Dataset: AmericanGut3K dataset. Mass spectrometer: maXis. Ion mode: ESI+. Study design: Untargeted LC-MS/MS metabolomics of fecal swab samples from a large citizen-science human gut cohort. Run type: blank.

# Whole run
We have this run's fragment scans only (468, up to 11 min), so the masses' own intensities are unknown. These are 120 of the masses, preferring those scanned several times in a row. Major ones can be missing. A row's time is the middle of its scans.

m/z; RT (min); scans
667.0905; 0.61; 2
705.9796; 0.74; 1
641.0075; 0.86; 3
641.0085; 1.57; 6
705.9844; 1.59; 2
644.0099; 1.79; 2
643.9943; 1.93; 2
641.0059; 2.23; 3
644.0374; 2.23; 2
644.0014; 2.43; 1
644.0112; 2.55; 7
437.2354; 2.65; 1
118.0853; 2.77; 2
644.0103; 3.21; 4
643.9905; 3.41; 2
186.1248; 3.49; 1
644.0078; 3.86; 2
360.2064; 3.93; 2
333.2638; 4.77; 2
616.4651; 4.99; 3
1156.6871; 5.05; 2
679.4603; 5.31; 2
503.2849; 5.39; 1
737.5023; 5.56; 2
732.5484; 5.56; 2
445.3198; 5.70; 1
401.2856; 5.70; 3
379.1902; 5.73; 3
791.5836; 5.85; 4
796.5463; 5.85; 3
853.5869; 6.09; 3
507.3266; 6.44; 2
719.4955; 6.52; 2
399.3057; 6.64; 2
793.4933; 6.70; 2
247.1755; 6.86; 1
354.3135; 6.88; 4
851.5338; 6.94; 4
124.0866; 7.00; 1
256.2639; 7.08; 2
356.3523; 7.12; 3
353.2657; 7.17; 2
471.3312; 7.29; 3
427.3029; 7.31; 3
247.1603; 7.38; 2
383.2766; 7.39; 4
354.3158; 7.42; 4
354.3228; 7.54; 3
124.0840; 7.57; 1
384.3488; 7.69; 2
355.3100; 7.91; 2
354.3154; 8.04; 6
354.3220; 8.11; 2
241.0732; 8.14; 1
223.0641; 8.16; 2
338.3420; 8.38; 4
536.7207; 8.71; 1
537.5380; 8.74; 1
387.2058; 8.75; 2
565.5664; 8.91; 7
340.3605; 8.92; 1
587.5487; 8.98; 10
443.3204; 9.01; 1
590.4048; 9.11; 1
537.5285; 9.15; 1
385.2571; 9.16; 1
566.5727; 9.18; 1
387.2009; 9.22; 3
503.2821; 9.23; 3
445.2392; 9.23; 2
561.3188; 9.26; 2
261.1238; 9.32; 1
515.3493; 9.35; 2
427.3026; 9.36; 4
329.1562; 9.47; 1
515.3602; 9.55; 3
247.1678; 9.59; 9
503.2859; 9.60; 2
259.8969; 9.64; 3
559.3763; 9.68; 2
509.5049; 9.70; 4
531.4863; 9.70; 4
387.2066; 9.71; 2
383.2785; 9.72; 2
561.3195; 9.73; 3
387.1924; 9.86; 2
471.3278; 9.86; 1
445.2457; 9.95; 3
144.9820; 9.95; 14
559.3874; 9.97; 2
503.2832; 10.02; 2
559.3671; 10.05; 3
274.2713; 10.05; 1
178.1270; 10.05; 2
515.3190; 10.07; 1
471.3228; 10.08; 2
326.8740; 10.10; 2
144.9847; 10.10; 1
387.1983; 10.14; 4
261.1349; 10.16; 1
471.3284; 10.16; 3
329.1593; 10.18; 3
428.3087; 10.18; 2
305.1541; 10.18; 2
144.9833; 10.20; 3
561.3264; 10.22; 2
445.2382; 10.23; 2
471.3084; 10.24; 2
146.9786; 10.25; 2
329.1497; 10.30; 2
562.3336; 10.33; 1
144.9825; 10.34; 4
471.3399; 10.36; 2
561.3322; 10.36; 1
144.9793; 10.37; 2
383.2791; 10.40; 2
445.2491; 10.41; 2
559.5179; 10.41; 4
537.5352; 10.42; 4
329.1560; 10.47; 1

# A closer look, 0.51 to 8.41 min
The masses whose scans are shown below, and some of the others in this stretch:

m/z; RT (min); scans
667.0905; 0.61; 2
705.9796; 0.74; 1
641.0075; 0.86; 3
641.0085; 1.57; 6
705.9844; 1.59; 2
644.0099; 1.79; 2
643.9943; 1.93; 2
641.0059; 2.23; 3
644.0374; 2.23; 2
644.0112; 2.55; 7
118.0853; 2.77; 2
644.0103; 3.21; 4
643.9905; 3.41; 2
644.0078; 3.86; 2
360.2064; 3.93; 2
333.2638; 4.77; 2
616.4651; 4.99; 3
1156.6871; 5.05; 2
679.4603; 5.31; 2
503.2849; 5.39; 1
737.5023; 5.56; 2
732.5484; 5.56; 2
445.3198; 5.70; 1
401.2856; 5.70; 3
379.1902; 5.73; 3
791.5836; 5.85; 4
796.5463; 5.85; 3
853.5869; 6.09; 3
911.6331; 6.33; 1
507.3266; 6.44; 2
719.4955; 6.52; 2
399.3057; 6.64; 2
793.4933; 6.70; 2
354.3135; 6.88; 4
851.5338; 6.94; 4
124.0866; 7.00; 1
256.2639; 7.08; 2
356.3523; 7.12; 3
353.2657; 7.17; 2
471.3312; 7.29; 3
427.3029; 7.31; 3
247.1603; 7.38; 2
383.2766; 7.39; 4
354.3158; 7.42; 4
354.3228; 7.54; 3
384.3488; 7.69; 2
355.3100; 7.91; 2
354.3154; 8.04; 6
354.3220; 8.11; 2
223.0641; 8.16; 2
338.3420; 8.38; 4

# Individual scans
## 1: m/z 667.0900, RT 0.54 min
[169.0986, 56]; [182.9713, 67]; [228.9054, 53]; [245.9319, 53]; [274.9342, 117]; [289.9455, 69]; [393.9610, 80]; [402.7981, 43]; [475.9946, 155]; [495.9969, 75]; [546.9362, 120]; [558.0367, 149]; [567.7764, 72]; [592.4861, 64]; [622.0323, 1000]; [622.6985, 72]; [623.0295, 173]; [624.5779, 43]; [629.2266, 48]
Mass differences fit C2H7N to 622.0323. Candidate ion formulas, none certain: C21H30N2NaO17P2+, score 0.12. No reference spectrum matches.

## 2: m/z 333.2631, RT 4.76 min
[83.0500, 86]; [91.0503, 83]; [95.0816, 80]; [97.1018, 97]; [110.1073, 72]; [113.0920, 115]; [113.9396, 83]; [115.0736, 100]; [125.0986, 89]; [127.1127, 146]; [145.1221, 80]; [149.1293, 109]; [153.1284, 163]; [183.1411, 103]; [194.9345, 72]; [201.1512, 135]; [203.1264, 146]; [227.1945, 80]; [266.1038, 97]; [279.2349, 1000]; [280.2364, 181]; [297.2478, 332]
Best ion formula, uncertain: C18H37O5+.

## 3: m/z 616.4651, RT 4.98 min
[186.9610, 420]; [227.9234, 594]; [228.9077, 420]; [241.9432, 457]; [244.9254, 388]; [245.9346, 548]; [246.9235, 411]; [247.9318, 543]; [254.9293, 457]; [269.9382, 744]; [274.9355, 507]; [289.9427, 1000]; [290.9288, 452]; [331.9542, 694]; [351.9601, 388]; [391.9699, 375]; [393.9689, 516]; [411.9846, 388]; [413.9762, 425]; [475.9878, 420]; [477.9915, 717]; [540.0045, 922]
Best ion formula, uncertain: C30H66NO11+. This scan alone may not settle the call. Some main peaks are unassigned, so the spectrum may be mixed.

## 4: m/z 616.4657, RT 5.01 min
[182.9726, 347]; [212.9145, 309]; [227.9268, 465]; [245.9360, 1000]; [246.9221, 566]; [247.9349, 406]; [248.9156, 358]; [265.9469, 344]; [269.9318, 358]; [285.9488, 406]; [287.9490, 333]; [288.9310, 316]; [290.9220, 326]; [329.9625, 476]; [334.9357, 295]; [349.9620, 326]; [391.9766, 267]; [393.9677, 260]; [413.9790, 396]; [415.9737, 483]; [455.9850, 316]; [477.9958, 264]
Best ion formula, uncertain: C30H66NO11+. This scan alone may not settle the call. Some main peaks are unassigned, so the spectrum may be mixed.

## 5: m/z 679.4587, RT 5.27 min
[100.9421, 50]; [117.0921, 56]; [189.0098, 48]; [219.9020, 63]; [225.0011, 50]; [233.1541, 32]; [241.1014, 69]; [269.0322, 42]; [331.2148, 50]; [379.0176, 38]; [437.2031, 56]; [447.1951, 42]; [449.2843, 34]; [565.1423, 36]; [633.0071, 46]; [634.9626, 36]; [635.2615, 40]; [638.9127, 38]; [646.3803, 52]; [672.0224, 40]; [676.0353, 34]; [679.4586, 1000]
Best ion formula, uncertain: C33H68NaO12+. Another ion of the same compound would help confirm this.

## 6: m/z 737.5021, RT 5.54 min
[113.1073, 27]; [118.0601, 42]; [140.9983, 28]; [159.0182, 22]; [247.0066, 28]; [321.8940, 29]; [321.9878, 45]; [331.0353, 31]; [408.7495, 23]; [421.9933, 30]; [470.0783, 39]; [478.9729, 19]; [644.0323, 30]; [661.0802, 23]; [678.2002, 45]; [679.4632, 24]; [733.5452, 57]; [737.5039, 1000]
Best ion formula, uncertain: C36H74NaO13+. Another ion of the same compound would help confirm this.

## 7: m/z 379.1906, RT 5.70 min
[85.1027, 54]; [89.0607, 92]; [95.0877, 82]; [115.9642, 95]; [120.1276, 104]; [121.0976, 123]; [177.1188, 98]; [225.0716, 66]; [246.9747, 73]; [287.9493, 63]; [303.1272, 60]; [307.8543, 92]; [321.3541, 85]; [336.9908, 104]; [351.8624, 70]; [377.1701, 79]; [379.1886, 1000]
Best ion formula, uncertain: C22H28NaO4+. This scan alone may not settle the call.

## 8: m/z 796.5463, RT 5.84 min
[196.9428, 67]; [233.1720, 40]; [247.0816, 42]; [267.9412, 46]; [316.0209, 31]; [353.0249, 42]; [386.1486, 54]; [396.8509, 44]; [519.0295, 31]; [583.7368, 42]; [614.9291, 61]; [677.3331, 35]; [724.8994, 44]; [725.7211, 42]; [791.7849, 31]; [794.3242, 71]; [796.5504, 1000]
Best ion formula, uncertain: C42H80NNaO9P+. Another ion of the same compound would help confirm this.

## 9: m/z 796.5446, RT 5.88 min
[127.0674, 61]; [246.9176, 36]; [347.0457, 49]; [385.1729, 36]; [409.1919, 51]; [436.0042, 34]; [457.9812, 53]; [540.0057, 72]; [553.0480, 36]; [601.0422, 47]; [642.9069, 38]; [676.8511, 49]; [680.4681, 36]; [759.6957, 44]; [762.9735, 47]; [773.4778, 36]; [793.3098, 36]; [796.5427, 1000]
Best ion formula, uncertain: C42H80NNaO9P+. Another ion of the same compound would help confirm this.

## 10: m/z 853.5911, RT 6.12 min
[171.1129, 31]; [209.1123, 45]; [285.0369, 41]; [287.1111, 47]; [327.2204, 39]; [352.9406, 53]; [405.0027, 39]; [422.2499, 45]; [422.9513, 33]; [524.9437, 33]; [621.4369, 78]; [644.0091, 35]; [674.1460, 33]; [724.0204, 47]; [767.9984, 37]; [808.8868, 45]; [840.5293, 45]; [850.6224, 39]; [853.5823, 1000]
Best ion formula, uncertain: C42H86NaO15+. Another ion of the same compound would help confirm this.

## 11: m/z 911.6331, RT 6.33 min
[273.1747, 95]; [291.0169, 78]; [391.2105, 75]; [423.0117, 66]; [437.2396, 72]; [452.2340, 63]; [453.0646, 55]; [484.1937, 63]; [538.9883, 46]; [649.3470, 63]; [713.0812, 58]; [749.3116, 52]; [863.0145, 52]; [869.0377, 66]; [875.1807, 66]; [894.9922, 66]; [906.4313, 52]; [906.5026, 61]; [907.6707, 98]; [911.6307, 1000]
Best ion formula, uncertain: C45H92NaO16+. Another ion of the same compound would help confirm this.

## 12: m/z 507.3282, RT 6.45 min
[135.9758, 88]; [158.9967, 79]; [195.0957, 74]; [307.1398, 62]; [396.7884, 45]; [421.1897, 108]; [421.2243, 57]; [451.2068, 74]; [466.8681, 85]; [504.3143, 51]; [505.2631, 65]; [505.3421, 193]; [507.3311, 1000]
Ion formula C27H48NaO7+; adduct and structure open. This scan alone may not settle the call.

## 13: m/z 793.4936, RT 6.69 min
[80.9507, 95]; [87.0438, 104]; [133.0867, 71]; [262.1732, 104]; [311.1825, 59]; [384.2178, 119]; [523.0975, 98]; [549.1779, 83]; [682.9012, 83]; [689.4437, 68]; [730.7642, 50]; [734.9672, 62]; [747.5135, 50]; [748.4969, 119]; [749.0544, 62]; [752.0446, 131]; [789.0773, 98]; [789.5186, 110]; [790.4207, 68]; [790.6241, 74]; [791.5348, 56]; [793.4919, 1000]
Ion formula C38H74NaO15+; adduct and structure open. Another ion of the same compound would help confirm this.

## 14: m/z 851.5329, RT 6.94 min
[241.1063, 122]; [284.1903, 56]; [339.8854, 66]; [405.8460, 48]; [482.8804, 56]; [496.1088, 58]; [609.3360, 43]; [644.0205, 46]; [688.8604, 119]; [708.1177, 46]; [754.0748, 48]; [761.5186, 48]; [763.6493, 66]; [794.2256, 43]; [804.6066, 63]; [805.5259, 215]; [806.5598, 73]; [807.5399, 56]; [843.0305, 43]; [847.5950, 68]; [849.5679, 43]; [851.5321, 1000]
Mass differences fit CO2 to 807.5399, CH2O2 to 805.5259. No formula scored well. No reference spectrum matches.

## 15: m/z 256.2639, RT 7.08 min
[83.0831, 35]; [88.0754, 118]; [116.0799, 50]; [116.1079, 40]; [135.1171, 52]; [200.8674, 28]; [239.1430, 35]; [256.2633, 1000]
Likely formula C16H33NO ([M+H]+, ion C16H34NO+).

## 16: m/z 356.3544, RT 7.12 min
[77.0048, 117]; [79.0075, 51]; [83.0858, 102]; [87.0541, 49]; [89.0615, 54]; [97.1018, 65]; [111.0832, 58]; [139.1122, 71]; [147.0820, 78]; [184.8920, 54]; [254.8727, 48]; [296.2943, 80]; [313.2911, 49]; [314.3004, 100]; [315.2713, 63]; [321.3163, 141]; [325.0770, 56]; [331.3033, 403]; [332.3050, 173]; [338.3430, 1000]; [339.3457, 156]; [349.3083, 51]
Likely formula C22H45NO2 ([M+H]+, ion C22H46NO2+). This scan alone may not settle the call.
Assigned peaks:
- m/z 338.3430 C22H44NO+ loss of H2O
- m/z 321.3163 C22H41O+ loss of H2O + NH3
- m/z 296.2943 C19H38NO+ loss of C3H8O
- m/z 139.1122 C9H15O+
- m/z 97.1018 C7H13+
- m/z 83.0858 C6H11+

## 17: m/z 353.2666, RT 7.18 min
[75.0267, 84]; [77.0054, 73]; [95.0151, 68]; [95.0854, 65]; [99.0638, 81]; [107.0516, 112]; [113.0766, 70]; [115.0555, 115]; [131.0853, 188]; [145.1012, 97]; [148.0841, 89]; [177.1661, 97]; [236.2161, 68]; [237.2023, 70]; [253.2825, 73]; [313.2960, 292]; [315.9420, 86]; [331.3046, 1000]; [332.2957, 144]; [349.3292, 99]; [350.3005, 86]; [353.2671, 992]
Ion formula C19H38NaO4+; adduct and structure open. Another ion of the same compound would help confirm this. Some main peaks are unassigned, so the spectrum may be mixed.

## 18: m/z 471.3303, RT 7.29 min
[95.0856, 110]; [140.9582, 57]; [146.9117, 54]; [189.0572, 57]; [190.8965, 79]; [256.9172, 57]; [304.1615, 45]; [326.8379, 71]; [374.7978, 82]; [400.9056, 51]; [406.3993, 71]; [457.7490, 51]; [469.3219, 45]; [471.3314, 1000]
Best ion formula, uncertain: C24H48NaO7+. Another ion of the same compound would help confirm this.

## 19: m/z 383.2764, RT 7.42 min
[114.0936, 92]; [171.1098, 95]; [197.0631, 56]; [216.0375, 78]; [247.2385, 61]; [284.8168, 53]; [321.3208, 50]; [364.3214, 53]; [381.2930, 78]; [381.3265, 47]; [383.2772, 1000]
Best ion formula, uncertain: C22H39O5+. This scan alone may not settle the call.

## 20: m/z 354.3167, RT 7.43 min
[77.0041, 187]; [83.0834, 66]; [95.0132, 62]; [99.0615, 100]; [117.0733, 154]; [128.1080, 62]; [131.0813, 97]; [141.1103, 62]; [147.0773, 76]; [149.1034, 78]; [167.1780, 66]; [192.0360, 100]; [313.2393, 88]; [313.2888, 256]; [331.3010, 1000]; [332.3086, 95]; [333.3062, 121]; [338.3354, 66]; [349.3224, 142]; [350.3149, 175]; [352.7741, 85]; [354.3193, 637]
Small ions: 167.1780 C12H23+, 95.0132 C5H3O2+. No formula scored well. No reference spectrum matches.

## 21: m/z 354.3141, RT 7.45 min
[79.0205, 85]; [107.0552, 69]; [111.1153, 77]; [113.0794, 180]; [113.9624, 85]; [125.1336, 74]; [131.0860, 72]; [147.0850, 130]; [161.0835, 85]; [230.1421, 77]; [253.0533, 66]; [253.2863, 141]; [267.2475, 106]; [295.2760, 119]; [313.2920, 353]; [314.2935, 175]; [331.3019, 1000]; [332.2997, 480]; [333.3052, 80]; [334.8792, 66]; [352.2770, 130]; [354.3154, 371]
Small ions: 131.0860 C10H11+. No formula scored well. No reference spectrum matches.

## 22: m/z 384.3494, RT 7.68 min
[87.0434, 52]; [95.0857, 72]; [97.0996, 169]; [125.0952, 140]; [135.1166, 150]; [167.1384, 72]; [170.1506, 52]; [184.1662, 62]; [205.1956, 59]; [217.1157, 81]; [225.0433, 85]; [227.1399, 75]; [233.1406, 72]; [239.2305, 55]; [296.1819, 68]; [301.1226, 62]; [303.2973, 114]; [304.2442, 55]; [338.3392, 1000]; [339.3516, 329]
Likely formula C23H45NO3 ([M+H]+, ion C23H46NO3+). This scan alone may not settle the call.
Assigned peaks:
- m/z 338.3392 C22H44NO+ loss of CH2O2
- m/z 205.1956 C15H25+
- m/z 135.1166 C10H15+
- m/z 125.0952 C8H13O+
- m/z 95.0857 C7H11+
- m/z 87.0434 C4H7O2+

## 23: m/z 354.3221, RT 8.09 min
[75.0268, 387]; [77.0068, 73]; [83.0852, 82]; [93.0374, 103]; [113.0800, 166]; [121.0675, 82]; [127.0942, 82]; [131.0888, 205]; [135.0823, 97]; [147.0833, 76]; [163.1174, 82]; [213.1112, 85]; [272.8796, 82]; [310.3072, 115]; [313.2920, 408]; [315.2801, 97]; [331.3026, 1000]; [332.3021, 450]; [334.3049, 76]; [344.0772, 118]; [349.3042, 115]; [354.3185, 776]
Small ions: 83.0852 C6H11+. No formula scored well. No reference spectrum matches.

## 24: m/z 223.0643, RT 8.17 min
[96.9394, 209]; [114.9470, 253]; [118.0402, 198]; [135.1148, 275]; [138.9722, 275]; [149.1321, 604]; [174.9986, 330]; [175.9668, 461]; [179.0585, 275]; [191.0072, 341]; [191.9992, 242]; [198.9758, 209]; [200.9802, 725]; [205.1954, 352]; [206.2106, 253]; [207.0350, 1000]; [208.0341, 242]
Best ion formula, uncertain: C9H19S3+. This scan alone may not settle the call. Some main peaks are unassigned, so the spectrum may be mixed.

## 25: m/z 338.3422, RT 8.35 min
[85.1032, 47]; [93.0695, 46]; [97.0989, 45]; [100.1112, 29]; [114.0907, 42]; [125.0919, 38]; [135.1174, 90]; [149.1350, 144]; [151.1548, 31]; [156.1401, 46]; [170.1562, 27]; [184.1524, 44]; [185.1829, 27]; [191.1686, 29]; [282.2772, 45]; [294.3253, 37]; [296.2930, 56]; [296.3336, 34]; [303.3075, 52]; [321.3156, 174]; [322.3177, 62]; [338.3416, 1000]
Probably FA 22:1 amide, C22H43NO, as [M+H]+.

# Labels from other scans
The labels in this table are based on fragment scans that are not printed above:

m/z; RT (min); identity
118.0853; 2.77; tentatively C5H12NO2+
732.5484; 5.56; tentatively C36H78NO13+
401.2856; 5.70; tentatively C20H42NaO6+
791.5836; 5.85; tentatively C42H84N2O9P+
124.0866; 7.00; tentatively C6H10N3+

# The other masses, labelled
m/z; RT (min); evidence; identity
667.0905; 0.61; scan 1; unassigned
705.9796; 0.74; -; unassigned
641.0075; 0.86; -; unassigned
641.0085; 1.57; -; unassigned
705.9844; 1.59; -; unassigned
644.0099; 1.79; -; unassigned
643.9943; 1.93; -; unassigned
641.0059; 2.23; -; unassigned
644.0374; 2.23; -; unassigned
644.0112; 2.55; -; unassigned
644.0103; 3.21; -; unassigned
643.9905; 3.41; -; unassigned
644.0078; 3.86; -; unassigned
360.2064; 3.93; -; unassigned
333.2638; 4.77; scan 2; tentatively C18H37O5+
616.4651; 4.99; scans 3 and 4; tentatively C30H66NO11+ (the spectrum may be mixed)
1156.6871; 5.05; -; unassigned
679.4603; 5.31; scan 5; tentatively C33H68NaO12+
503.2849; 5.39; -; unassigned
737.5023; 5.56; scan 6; tentatively C36H74NaO13+
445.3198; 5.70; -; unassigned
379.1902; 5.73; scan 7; tentatively C22H28NaO4+
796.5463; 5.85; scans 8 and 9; tentatively C42H80NNaO9P+
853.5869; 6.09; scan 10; tentatively C42H86NaO15+
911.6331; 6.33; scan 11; tentatively C45H92NaO16+
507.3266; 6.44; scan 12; probably C27H48NaO7+
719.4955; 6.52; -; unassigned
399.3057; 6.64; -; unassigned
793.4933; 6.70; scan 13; probably C38H74NaO15+
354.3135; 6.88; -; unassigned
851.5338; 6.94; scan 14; unassigned
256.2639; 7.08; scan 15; probably C16H33NO [M+H]+
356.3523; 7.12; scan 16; probably C22H45NO2 [M+H]+
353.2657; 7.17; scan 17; probably C19H38NaO4+ (the spectrum may be mixed)
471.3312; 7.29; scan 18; tentatively C24H48NaO7+
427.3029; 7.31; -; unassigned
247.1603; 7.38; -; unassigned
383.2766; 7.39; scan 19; tentatively C22H39O5+
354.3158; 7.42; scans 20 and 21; unassigned
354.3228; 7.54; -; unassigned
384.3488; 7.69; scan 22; probably C23H45NO3 [M+H]+
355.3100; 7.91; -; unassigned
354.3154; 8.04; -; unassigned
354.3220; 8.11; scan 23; unassigned
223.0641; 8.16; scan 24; tentatively C9H19S3+ (the spectrum may be mixed)
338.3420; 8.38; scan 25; likely FA 22:1 amide, C22H43NO [M+H]+, usually a lab contaminant